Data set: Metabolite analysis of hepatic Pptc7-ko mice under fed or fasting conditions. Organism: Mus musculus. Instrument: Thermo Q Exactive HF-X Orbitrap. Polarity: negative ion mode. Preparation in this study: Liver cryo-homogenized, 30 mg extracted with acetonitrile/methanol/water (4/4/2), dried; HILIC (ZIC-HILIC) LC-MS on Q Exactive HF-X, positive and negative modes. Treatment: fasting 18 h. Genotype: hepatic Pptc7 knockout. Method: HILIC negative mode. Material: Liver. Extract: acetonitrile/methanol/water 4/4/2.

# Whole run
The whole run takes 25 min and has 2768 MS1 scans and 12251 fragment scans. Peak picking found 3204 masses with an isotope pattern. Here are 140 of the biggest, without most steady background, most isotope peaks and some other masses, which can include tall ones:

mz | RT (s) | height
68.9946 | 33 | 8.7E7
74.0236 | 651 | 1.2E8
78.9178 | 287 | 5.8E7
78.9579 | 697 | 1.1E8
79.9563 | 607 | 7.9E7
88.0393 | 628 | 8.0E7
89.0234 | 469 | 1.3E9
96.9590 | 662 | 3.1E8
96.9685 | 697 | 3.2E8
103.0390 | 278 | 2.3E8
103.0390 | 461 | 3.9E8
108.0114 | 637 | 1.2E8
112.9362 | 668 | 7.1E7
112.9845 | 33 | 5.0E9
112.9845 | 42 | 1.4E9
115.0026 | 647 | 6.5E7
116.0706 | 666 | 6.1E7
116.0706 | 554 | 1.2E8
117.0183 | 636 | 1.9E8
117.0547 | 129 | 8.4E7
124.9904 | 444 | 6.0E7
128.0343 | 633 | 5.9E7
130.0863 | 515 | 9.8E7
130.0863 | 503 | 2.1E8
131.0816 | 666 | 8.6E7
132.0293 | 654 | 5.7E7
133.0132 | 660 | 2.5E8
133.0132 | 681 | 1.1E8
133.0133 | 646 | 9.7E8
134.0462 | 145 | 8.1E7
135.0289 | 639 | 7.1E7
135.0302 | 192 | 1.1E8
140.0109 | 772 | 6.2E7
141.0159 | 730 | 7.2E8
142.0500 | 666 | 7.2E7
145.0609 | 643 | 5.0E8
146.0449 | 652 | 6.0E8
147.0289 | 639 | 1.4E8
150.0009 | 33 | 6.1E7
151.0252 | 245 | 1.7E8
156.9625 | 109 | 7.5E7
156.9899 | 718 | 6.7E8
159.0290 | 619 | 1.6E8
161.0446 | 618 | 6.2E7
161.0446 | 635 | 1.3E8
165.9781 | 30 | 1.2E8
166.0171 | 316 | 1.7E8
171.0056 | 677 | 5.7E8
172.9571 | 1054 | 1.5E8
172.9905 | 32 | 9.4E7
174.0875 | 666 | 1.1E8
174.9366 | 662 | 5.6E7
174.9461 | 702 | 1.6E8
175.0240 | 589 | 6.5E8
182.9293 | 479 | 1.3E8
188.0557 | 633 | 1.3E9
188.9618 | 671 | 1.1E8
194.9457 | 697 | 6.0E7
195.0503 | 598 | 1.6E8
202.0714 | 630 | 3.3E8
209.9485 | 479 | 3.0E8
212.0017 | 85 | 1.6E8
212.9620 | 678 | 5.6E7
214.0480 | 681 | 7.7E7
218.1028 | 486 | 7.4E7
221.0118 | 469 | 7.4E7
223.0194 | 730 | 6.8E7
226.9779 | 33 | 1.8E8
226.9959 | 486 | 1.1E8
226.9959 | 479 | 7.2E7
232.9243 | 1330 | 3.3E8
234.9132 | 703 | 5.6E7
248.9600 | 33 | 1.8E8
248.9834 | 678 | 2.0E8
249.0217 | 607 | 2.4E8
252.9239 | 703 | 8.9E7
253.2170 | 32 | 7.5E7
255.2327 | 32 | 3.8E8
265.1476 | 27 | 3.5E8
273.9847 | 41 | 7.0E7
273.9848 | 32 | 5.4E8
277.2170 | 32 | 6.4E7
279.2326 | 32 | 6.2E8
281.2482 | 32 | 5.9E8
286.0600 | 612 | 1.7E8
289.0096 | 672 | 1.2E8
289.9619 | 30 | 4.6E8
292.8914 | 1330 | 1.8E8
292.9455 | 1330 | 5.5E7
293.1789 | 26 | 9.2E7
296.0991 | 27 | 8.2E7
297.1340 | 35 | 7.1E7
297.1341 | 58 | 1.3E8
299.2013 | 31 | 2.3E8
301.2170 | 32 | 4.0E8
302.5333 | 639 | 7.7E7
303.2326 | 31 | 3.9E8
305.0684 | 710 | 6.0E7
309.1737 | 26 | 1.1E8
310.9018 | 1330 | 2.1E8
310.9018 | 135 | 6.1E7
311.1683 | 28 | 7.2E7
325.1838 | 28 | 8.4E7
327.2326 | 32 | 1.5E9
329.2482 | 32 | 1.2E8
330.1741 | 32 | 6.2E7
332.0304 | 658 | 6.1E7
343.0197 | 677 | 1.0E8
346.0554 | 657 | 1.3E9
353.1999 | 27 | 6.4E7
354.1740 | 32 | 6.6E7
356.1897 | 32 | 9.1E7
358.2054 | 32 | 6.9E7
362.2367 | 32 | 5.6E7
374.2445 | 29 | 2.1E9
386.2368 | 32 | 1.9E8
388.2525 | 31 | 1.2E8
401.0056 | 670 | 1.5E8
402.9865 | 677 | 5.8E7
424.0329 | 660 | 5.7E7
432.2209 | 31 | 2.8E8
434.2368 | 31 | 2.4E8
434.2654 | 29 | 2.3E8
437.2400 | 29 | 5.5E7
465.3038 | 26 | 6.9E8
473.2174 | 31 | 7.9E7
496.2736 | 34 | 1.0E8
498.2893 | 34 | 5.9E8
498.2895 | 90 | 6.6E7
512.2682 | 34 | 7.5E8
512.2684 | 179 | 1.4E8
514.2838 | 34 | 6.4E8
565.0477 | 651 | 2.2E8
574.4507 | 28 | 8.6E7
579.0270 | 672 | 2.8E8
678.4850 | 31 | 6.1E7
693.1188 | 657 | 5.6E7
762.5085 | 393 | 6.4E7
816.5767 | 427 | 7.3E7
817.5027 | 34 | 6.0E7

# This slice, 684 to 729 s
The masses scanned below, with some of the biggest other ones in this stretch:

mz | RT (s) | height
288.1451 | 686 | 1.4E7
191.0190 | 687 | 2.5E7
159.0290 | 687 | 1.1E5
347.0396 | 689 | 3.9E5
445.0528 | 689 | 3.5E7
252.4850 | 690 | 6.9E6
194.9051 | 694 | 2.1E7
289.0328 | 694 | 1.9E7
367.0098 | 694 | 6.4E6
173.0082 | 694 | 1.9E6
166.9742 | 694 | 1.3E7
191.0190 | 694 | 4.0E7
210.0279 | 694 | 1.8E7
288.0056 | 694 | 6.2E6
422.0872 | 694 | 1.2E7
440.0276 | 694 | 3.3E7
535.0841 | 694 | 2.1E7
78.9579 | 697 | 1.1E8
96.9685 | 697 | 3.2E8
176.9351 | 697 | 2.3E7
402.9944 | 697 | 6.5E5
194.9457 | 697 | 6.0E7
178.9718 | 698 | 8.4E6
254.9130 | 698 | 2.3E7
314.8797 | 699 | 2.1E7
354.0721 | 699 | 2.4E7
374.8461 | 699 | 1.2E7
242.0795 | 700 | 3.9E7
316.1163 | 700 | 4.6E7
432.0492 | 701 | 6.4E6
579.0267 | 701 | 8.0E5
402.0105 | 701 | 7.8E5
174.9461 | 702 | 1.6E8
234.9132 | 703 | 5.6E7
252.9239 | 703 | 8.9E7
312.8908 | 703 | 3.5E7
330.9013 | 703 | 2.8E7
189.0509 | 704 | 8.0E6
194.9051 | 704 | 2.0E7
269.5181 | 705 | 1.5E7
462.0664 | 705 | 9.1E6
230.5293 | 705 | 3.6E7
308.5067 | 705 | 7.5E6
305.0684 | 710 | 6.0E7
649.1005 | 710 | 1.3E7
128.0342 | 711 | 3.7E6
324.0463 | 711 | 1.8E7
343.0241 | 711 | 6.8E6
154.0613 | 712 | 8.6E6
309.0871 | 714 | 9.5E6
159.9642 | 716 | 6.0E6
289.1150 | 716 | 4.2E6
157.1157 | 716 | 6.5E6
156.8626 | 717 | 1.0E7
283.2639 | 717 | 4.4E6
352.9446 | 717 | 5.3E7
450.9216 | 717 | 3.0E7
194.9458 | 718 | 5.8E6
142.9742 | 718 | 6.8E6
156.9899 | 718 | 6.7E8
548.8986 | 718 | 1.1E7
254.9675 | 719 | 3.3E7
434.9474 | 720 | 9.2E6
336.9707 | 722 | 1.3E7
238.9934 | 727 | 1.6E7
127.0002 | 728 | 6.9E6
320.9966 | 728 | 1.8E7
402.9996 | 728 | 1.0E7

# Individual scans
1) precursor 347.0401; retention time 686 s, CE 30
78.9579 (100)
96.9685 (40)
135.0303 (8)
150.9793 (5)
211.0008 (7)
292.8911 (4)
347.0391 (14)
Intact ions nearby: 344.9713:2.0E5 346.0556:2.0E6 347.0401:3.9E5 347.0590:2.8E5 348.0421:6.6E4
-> Putatively Inosine-5'-monophosphate (C10H13N4O8P, [M-H]-): O=P(O)(O)OCC1OC(n2cnc3c(O)ncnc32)C(O)C1O.
Peaks: m/z 347.0391 C10H12N4O8P- precursor; m/z 150.9793 C3H4O5P- loss of C7H8N4O3; m/z 135.0303 C5H3N4O- from *n1cnc2c(O)ncnc21; m/z 96.9685 H2O4P- dihydrogen phosphate; m/z 78.9579 O3P- metaphosphate

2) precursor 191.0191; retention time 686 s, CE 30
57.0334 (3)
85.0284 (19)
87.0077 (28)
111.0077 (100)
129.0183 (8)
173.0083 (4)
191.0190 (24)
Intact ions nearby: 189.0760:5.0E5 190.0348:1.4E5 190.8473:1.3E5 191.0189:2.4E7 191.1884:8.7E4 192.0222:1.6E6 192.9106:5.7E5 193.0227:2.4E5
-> [M-H]- of Citric acid (C6H8O7); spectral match. O=C(O)CC(O)(CC(=O)O)C(=O)O. Compound class: Organic acids and derivatives > Carboxylic acids and derivatives.
Peaks: m/z 191.0190 C6H7O7- precursor; m/z 173.0083 C6H5O6- loss of H2O; m/z 129.0183 C5H5O4- loss of CH2O3; m/z 111.0077 C5H3O3- loss of CH4O4; m/z 87.0077 C3H3O3- loss of C3H4O4; m/z 85.0284 C4H5O2- loss of C2H2O5; m/z 57.0334 C3H5O- loss of C3H2O6

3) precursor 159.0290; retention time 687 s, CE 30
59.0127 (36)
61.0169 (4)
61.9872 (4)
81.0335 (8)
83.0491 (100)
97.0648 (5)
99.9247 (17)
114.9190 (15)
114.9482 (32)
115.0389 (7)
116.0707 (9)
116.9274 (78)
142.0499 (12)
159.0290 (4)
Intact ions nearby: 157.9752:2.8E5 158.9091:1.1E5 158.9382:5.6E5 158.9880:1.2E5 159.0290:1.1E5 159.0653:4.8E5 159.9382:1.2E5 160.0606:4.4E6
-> Ion formula probably C6H7O5-. The spectrum may be mixed.

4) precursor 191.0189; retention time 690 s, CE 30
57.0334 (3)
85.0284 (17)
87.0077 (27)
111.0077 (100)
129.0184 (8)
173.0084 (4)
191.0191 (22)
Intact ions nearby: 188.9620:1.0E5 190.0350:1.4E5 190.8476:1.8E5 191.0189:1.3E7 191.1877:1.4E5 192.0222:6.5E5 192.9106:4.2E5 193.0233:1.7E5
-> [M-H]- of Citric acid (C6H8O7); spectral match. O=C(O)CC(O)(CC(=O)O)C(=O)O.
Peaks: m/z 191.0191 C6H7O7- precursor; m/z 173.0084 C6H5O6- loss of H2O; m/z 129.0184 C5H5O4- loss of CH2O3; m/z 111.0077 C5H3O3- loss of CH4O4; m/z 87.0077 C3H3O3- loss of C3H4O4; m/z 85.0284 C4H5O2- loss of C2H2O5; m/z 57.0334 C3H5O- loss of C3H2O6

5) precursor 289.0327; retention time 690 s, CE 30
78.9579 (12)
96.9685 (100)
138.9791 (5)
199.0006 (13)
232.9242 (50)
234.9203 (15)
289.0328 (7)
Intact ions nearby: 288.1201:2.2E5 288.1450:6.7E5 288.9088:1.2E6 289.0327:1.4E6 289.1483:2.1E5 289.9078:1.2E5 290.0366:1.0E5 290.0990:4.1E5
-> Composition C7H14O10P-; not identified further. Class: Organooxygen compounds.
Peaks: m/z 289.0328 C7H14O10P- precursor; m/z 199.0006 C4H8O7P- loss of C3H6O3; m/z 138.9791 C2H4O5P- loss of C5H10O5; m/z 96.9685 H2O4P- loss of C7H12O6; m/z 78.9579 O3P-

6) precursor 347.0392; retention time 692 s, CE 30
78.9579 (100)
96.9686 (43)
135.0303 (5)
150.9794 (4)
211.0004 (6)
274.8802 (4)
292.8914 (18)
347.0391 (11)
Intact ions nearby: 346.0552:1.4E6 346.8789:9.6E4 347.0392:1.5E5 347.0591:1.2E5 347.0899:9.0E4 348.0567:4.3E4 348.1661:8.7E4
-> Neutral formula C10H13N4O8P ([M-H]-); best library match Inosine-5'-monophosphate, SMILES O(CC1OC(n2cnc3c(O)ncnc32)C(O)C1O)P(=O)(O)O. Compound class: Purine nucleotides.
Peaks: m/z 347.0391 C10H12N4O8P- precursor; m/z 150.9794 C3H4O5P- loss of C7H8N4O3; m/z 135.0303 C5H3N4O- from *n1cnc2c(O)ncnc21; m/z 96.9686 H2O4P- dihydrogen phosphate; m/z 78.9579 O3P- metaphosphate

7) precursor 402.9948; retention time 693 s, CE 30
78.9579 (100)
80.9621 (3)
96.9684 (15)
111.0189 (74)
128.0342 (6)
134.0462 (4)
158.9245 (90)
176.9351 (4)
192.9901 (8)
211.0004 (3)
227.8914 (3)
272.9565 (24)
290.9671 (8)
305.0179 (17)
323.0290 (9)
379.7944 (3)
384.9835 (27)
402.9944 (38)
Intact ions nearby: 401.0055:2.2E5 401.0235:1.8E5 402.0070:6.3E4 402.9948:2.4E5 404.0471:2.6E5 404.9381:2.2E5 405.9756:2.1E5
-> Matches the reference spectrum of Uridine 5'-diphosphate. Formula C9H14N2O12P2, ion [M-H]-, structure n1(C2OC(COP(=O)(O)OP(=O)(O)O)C(O)C2O)ccc(=O)[nH]c1=O. Class: Nucleosides, nucleotides, and analogues / Pyrimidine nucleotides.
Peaks: m/z 402.9944 C9H13N2O12P2- precursor; m/z 384.9835 C9H11N2O11P2- loss of H2O; m/z 272.9565 C5H7O9P2- loss of C4H6N2O3; m/z 211.0004 C5H8O7P- loss of C4H5N2O5P; m/z 192.9901 C5H6O6P-; m/z 111.0189 C4H3N2O2- from *n1ccc(=O)[nH]c1=O; m/z 96.9684 H2O4P- dihydrogen phosphate; m/z 78.9579 O3P- metaphosphate

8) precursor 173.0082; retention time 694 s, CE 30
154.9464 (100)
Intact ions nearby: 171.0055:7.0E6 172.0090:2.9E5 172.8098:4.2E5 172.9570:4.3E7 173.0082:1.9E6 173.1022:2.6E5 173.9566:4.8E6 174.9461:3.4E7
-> Ion formula probably C6H5O6-. Another ion of the same compound would help confirm this. Much of the strong signal is not assigned to this ion. The spectrum may be mixed.

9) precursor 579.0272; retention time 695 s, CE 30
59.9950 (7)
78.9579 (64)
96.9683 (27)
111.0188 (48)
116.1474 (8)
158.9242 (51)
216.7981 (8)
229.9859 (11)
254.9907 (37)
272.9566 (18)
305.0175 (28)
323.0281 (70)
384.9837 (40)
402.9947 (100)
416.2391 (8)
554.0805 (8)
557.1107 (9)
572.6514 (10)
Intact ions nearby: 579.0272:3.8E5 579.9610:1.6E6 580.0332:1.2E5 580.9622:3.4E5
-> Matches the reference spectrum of Uridine 5'-diphosphoglucuronic acid. Formula C15H22N2O18P2, ion [M-H]-, structure P(=O)(O)(OC1OC(C(=O)O)C(O)C(O)C1O)OP(=O)(O)OCC1OC(n2ccc(=O)[nH]c2=O)C(O)C1O. Regioisomers cannot be ruled out by MS2.
Peaks: m/z 402.9947 C14H13O10P2-; m/z 323.0281 C7H17O10P2-; m/z 305.0175 C7H15O9P2-; m/z 111.0188 C4H3N2O2-; m/z 96.9683 H2O4P-; m/z 78.9579 O3P-

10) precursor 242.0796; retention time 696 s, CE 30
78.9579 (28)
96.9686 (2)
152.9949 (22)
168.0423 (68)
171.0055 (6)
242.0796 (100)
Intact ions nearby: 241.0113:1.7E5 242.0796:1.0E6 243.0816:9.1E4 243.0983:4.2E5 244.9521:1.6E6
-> Composition C7H17NO6P-; not identified further.
Peaks: m/z 242.0796 C7H17NO6P- precursor; m/z 171.0055 C3H8O6P- loss of C4H9N; m/z 168.0423 C4H11NO4P- loss of C3H6O2; m/z 152.9949 C3H6O5P- loss of C4H11NO; m/z 78.9579 O3P- loss of C7H17NO3

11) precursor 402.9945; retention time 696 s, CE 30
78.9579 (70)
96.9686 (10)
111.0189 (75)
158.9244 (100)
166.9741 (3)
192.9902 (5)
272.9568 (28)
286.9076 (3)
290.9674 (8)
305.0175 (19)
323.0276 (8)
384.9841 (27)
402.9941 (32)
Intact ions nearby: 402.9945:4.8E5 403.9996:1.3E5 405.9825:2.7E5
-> [M-H]- of Uridine 5'-diphosphate (C9H14N2O12P2); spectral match. C1(O)C(O)C(COP(=O)(O)OP(=O)(O)O)OC1n1ccc(=O)[nH]c1=O.
Peaks: m/z 402.9941 C9H13N2O12P2- precursor; m/z 323.0276 C9H12N2O9P- from *OP(=O)(O)OCC1OC(n2ccc(=O)[nH]c2=O)C(O)C1O; m/z 272.9568 C8H5NO6P2-•; m/z 192.9902 C5H6O6P-; m/z 111.0189 C4H3N2O2- from *n1ccc(=O)[nH]c1=O; m/z 96.9686 H2O4P- dihydrogen phosphate; m/z 78.9579 O3P- metaphosphate

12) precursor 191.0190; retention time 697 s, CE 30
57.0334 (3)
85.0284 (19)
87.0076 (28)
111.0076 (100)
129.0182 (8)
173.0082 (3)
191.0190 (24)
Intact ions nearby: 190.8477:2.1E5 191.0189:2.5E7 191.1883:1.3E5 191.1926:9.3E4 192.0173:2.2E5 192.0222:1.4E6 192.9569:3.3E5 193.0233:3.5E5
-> [M-H]-, C6H8O7, O=C(O)CC(O)(CC(=O)O)C(=O)O, Citric acid [level 2]. Belongs to Organic acids and derivatives / Carboxylic acids and derivatives.
Peaks: m/z 191.0190 C6H7O7- precursor; m/z 173.0082 C6H5O6- loss of H2O; m/z 129.0182 C5H5O4- loss of CH2O3; m/z 111.0076 C5H3O3- loss of CH4O4; m/z 87.0076 C3H3O3- loss of C3H4O4; m/z 85.0284 C4H5O2- loss of C2H2O5; m/z 57.0334 C3H5O- loss of C3H2O6

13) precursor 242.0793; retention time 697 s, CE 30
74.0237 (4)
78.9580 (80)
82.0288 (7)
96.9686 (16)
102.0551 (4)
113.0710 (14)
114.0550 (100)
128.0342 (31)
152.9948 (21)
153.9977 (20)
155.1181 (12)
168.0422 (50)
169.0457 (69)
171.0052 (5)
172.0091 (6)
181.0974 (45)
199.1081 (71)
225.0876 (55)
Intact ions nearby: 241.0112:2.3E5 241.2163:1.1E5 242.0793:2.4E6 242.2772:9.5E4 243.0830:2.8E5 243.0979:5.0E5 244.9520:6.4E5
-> Composition C7H17NO6P-; not identified further.
Peaks: m/z 171.0052 C3H8O6P- loss of C4H9N; m/z 168.0422 C4H11NO4P- loss of C3H6O2; m/z 152.9948 C3H6O5P- loss of C4H11NO; m/z 128.0342 C5H6NO3-; m/z 114.0550 C5H8NO2-; m/z 102.0551 C4H8NO2- loss of C3H9O4P; m/z 96.9686 H2O4P- loss of C7H15NO2; m/z 82.0288 C4H4NO-; m/z 78.9580 O3P- loss of C7H17NO3; m/z 74.0237 C2H4NO2- loss of C5H13O4P

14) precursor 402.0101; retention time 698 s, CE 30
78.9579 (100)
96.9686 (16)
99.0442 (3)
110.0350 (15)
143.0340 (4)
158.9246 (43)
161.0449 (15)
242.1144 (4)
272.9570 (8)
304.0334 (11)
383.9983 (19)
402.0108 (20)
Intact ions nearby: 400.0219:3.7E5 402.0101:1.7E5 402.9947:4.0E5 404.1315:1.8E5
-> [M-H]- of Cytidine 5'-diphosphate (C9H15N3O11P2); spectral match. OP(=O)(OCC1OC(n2ccc(N)nc2=O)C(O)C1O)OP(=O)(O)O.
Peaks: m/z 402.0108 C9H14N3O11P2- precursor; m/z 383.9983 C9H12N3O10P2- loss of H2O; m/z 110.0350 C4H4N3O- from *n1ccc(N)nc1=O; m/z 96.9686 H2O4P- dihydrogen phosphate; m/z 78.9579 O3P- metaphosphate

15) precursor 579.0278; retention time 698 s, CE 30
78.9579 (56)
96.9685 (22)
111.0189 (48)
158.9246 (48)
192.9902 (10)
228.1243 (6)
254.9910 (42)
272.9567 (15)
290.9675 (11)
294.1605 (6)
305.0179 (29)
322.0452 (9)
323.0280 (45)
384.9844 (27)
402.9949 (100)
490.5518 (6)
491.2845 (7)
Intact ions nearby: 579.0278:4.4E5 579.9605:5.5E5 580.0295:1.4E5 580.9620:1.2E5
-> Neutral formula C15H22N2O18P2 ([M-H]-); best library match Uridine 5'-diphosphoglucuronic acid, SMILES O=C(O)C1OC(OP(=O)(O)OP(=O)(O)OCC2OC(n3ccc(=O)[nH]c3=O)C(O)C2O)C(O)C(O)C1O. Isomers are not excluded.
Peaks: m/z 402.9949 C14H13O10P2-; m/z 323.0280 C7H17O10P2-; m/z 305.0179 C7H15O9P2-; m/z 192.9902 C5H6O6P-; m/z 111.0189 C4H3N2O2-; m/z 96.9685 H2O4P-; m/z 78.9579 O3P-

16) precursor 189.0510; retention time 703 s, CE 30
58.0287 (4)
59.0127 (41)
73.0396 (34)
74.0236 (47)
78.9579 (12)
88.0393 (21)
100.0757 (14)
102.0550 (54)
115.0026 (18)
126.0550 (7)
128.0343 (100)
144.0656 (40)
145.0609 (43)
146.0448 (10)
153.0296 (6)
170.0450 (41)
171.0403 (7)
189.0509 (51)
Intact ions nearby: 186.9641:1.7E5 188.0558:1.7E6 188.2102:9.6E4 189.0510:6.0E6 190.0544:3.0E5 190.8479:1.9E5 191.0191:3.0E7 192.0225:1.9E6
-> [M-H]- of C6H10N2O5; a weak lead is Glycyl-dl-aspartic acid, NCC(=O)NC(CC(=O)O)C(=O)O or something close to it. Class: Carboxylic acids and derivatives.
Peaks: m/z 189.0509 C6H9N2O5- precursor; m/z 171.0403 C6H7N2O4- loss of H2O; m/z 153.0296 C6H5N2O3- loss of 2 H2O; m/z 146.0448 C5H8NO4- loss of HNCO; m/z 145.0609 C5H9N2O3- loss of CO2; m/z 128.0343 C5H6NO3- loss of CH3NO2; m/z 115.0026 C4H3O4- loss of C2H6N2O; m/z 102.0550 C4H8NO2- loss of C2HNO3; m/z 88.0393 C3H6NO2- loss of C3H3NO3; m/z 74.0236 C2H4NO2- loss of C4H5NO3; m/z 73.0396 C2H5N2O- loss of C4H4O4; m/z 59.0127 C2H3O2- loss of C4H6N2O3; m/z 58.0287 C2H4NO- loss of C4H5NO4

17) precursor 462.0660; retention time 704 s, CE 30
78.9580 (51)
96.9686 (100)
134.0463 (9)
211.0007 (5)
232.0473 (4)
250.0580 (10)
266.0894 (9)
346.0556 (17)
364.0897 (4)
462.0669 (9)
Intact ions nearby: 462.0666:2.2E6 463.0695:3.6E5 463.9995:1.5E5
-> C14H18N5O11P, seen as [M-H]-; assigned to N(6)-(1,2-dicarboxyethyl)-AMP, O=C(O)CC(Nc1ncnc2c1ncn2C1OC(COP(=O)(O)O)C(O)C1O)C(=O)O. Class: Purine nucleotides.
Ranked candidates for C14H18N5O11P [M-H]-: N(6)-(1,2-dicarboxyethyl)-AMP, O=C(O)CC(Nc1ncnc2c1ncn2C1OC(COP(=O)(O)O)C(O)C1O)C(=O)O 93%; something else 7%
Peaks: m/z 462.0669 C14H17N5O11P- precursor; m/z 346.0556 C12H15N2O8P-•; m/z 250.0580 C7H13N3O5P-; m/z 134.0463 C5H4N5- deprotonated adenine; m/z 96.9686 H2O4P- dihydrogen phosphate; m/z 78.9580 O3P- metaphosphate

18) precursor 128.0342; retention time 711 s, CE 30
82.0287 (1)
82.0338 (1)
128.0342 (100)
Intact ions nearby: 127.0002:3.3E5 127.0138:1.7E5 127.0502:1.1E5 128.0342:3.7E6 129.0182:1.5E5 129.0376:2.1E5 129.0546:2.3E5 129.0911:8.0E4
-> Composition C5H6NO3-; not identified further.
Peaks: m/z 128.0342 C5H6NO3- precursor; m/z 82.0287 C4H4NO- loss of CH2O2

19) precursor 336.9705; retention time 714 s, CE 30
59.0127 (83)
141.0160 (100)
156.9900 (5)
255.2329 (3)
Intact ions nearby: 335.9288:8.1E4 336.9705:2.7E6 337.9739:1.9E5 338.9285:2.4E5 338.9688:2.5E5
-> Probably not a sample metabolite as such: salt cluster ion, C8H12O8NaK2-.

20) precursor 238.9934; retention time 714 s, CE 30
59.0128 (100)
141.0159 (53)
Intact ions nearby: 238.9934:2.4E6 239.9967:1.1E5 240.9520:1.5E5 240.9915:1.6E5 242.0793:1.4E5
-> Probably not a sample metabolite as such: salt cluster ion, C4H9O8PNa-.

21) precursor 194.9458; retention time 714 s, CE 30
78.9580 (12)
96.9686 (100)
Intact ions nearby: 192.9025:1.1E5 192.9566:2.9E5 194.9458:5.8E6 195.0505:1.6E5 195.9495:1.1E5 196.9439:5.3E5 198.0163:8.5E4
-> Likely inorganic or metal-containing ion. This scan alone may not settle the call.

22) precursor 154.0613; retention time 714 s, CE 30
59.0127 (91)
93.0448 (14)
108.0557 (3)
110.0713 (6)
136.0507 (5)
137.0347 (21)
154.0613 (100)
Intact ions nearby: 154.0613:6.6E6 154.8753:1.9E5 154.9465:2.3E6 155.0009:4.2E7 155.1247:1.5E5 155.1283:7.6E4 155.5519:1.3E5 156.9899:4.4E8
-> [M-H]- of C6H9N3O2; best candidate, uncertain: histidine, NC(Cc1c[nH]cn1)C(=O)O. Class: Carboxylic acids and derivatives.
Ranked candidates for C6H9N3O2 [M-H]-: histidine, NC(Cc1c[nH]cn1)C(=O)O 69%; something else 31%
Peaks: m/z 154.0613 C6H8N3O2- precursor; m/z 137.0347 C6H5N2O2- loss of NH3; m/z 136.0507 C6H6N3O- loss of H2O; m/z 110.0713 C5H8N3- loss of CO2; m/z 93.0448 C5H5N2- loss of CH3NO2; m/z 59.0127 C2H3O2- loss of C4H5N3

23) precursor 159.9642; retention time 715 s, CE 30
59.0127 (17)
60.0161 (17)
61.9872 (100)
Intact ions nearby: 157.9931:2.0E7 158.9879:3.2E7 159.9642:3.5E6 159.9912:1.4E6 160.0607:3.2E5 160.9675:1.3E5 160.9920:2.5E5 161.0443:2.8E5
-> Probably not a sample metabolite as such: salt cluster ion, C2H3NO5K-.

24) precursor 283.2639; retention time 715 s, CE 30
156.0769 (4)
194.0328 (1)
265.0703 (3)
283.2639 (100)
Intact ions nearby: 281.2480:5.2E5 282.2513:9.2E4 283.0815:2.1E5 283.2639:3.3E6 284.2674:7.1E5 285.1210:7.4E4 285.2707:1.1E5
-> Ion formula probably C18H35O2-.

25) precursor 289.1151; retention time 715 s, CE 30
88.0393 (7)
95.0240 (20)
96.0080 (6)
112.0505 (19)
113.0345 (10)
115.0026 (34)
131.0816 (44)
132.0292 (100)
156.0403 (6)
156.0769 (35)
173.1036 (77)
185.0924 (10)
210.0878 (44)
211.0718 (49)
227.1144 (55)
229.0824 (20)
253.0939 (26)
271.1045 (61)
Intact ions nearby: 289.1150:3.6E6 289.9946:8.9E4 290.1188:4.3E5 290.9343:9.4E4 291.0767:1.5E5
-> C10H18N4O6, seen as [M-H]-; assigned to Argininosuccinic acid, N=C(NCCCC(N)C(=O)O)NC(CC(=O)O)C(=O)O. Class: Carboxylic acids and derivatives.
Ranked candidates for C10H18N4O6 [M-H]-: Argininosuccinic acid, N=C(NCCCC(N)C(=O)O)NC(CC(=O)O)C(=O)O 100%; something else 0%
Peaks: m/z 229.0824 C9H13N2O5- loss of CH4N2O; m/z 227.1144 C9H15N4O3- loss of CH2O3; m/z 211.0718 C9H11N2O4- loss of CH6N2O2; m/z 210.0878 C9H12N3O3- loss of CH5NO3; m/z 185.0924 C8H13N2O3- loss of C2H4N2O3; m/z 173.1036 C6H13N4O2- from *NC(=N)NCCCC(N)C(=O)O; m/z 156.0769 C6H10N3O2- from *C(=N)NCCCC(N)C(=O)O; m/z 156.0403 C5H6N3O3- loss of C5H11NO3; m/z 132.0292 C4H6NO4- from *NC(CC(=O)O)C(=O)O; m/z 131.0816 C5H11N2O2- from *NCCCC(N)C(=O)O; m/z 115.0026 C4H3O4- from *C(CC(=O)O)C(=O)O; m/z 113.0345 C4H5N2O2- loss of C6H12N2O4; m/z 112.0505 C4H6N3O- loss of C6H11NO5; m/z 96.0080 C4H2NO2- loss of C6H15N3O4; m/z 95.0240 C4H3N2O- loss of C6H14N2O5; m/z 88.0393 C3H6NO2-

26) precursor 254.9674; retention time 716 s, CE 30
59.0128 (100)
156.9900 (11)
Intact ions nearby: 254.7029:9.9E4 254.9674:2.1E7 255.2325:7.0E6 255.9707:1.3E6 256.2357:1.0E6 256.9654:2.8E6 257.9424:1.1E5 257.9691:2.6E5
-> Probably not a sample metabolite as such: salt cluster ion, C6H9O6K2-.

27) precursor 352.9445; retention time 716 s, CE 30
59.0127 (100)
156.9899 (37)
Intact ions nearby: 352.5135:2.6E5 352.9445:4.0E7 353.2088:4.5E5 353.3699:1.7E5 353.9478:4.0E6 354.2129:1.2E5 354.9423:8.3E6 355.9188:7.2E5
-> Probably not a sample metabolite as such: salt cluster ion, C6H12O10PK2-.

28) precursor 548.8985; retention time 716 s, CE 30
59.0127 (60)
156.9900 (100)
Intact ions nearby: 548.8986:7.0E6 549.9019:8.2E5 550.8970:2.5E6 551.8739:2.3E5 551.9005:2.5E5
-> Probably not a sample metabolite as such: salt cluster ion, C6H8O14F6P2Na3-.

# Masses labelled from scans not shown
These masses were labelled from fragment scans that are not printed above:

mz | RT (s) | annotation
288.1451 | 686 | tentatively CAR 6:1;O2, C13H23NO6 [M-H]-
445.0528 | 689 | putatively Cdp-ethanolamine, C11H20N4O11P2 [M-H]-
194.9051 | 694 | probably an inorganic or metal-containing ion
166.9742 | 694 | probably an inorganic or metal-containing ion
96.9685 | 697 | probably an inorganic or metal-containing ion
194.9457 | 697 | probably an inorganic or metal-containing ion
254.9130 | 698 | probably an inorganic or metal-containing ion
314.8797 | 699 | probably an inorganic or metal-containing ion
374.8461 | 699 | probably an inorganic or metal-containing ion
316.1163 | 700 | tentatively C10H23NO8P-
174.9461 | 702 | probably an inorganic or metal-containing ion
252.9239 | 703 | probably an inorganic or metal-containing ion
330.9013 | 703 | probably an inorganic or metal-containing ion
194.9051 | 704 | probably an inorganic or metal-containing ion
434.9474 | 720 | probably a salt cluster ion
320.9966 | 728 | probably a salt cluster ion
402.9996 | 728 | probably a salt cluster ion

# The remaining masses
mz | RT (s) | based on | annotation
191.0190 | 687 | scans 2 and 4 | putatively Citric acid, C6H8O7 [M-H]-
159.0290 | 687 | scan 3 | tentatively C6H7O5- (the spectrum may be mixed)
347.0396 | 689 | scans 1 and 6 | putatively Inosine-5'-monophosphate, C10H13N4O8P [M-H]-
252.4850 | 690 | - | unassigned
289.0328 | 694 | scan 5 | C7H14O10P-
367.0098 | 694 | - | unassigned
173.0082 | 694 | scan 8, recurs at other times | tentatively C6H5O6- (the spectrum may be mixed) (perhaps background, or a peak's tail)
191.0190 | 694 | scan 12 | putatively Citric acid, C6H8O7 [M-H]-
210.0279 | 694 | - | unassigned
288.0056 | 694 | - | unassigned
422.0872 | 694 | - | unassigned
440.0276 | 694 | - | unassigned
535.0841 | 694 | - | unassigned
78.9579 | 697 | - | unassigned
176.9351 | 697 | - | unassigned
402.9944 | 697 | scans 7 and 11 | putatively Uridine 5'-diphosphate, C9H14N2O12P2 [M-H]-
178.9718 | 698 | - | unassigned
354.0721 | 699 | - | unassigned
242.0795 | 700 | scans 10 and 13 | C7H17NO6P-
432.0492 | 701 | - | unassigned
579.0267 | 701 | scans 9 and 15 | putatively Uridine 5'-diphosphoglucuronic acid or an isomer, C15H22N2O18P2 [M-H]-
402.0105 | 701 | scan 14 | putatively Cytidine 5'-diphosphate, C9H15N3O11P2 [M-H]-
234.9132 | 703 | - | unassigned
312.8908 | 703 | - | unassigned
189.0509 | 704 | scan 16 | tentatively Glycyl-dl-aspartic acid or an isomer, C6H10N2O5 [M-H]-
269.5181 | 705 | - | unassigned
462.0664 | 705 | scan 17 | N(6)-(1,2-dicarboxyethyl)-AMP, C14H18N5O11P [M-H]-
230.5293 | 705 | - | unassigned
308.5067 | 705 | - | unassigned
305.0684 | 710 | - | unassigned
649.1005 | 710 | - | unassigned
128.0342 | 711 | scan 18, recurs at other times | C5H6NO3- (perhaps background, or a peak's tail)
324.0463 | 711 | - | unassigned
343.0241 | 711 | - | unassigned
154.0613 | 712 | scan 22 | tentatively histidine, C6H9N3O2 [M-H]-
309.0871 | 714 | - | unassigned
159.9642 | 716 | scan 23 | probably a salt cluster ion
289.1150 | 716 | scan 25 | Argininosuccinic acid, C10H18N4O6 [M-H]-
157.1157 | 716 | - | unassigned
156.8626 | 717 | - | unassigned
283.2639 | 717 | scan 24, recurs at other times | tentatively C18H35O2- (perhaps background, or a peak's tail)
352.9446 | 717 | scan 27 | probably a salt cluster ion
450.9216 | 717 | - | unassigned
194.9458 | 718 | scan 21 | probably an inorganic or metal-containing ion
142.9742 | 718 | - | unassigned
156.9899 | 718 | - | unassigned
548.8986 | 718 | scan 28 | probably a salt cluster ion
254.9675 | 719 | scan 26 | probably a salt cluster ion
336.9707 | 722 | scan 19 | probably a salt cluster ion
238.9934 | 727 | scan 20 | probably a salt cluster ion
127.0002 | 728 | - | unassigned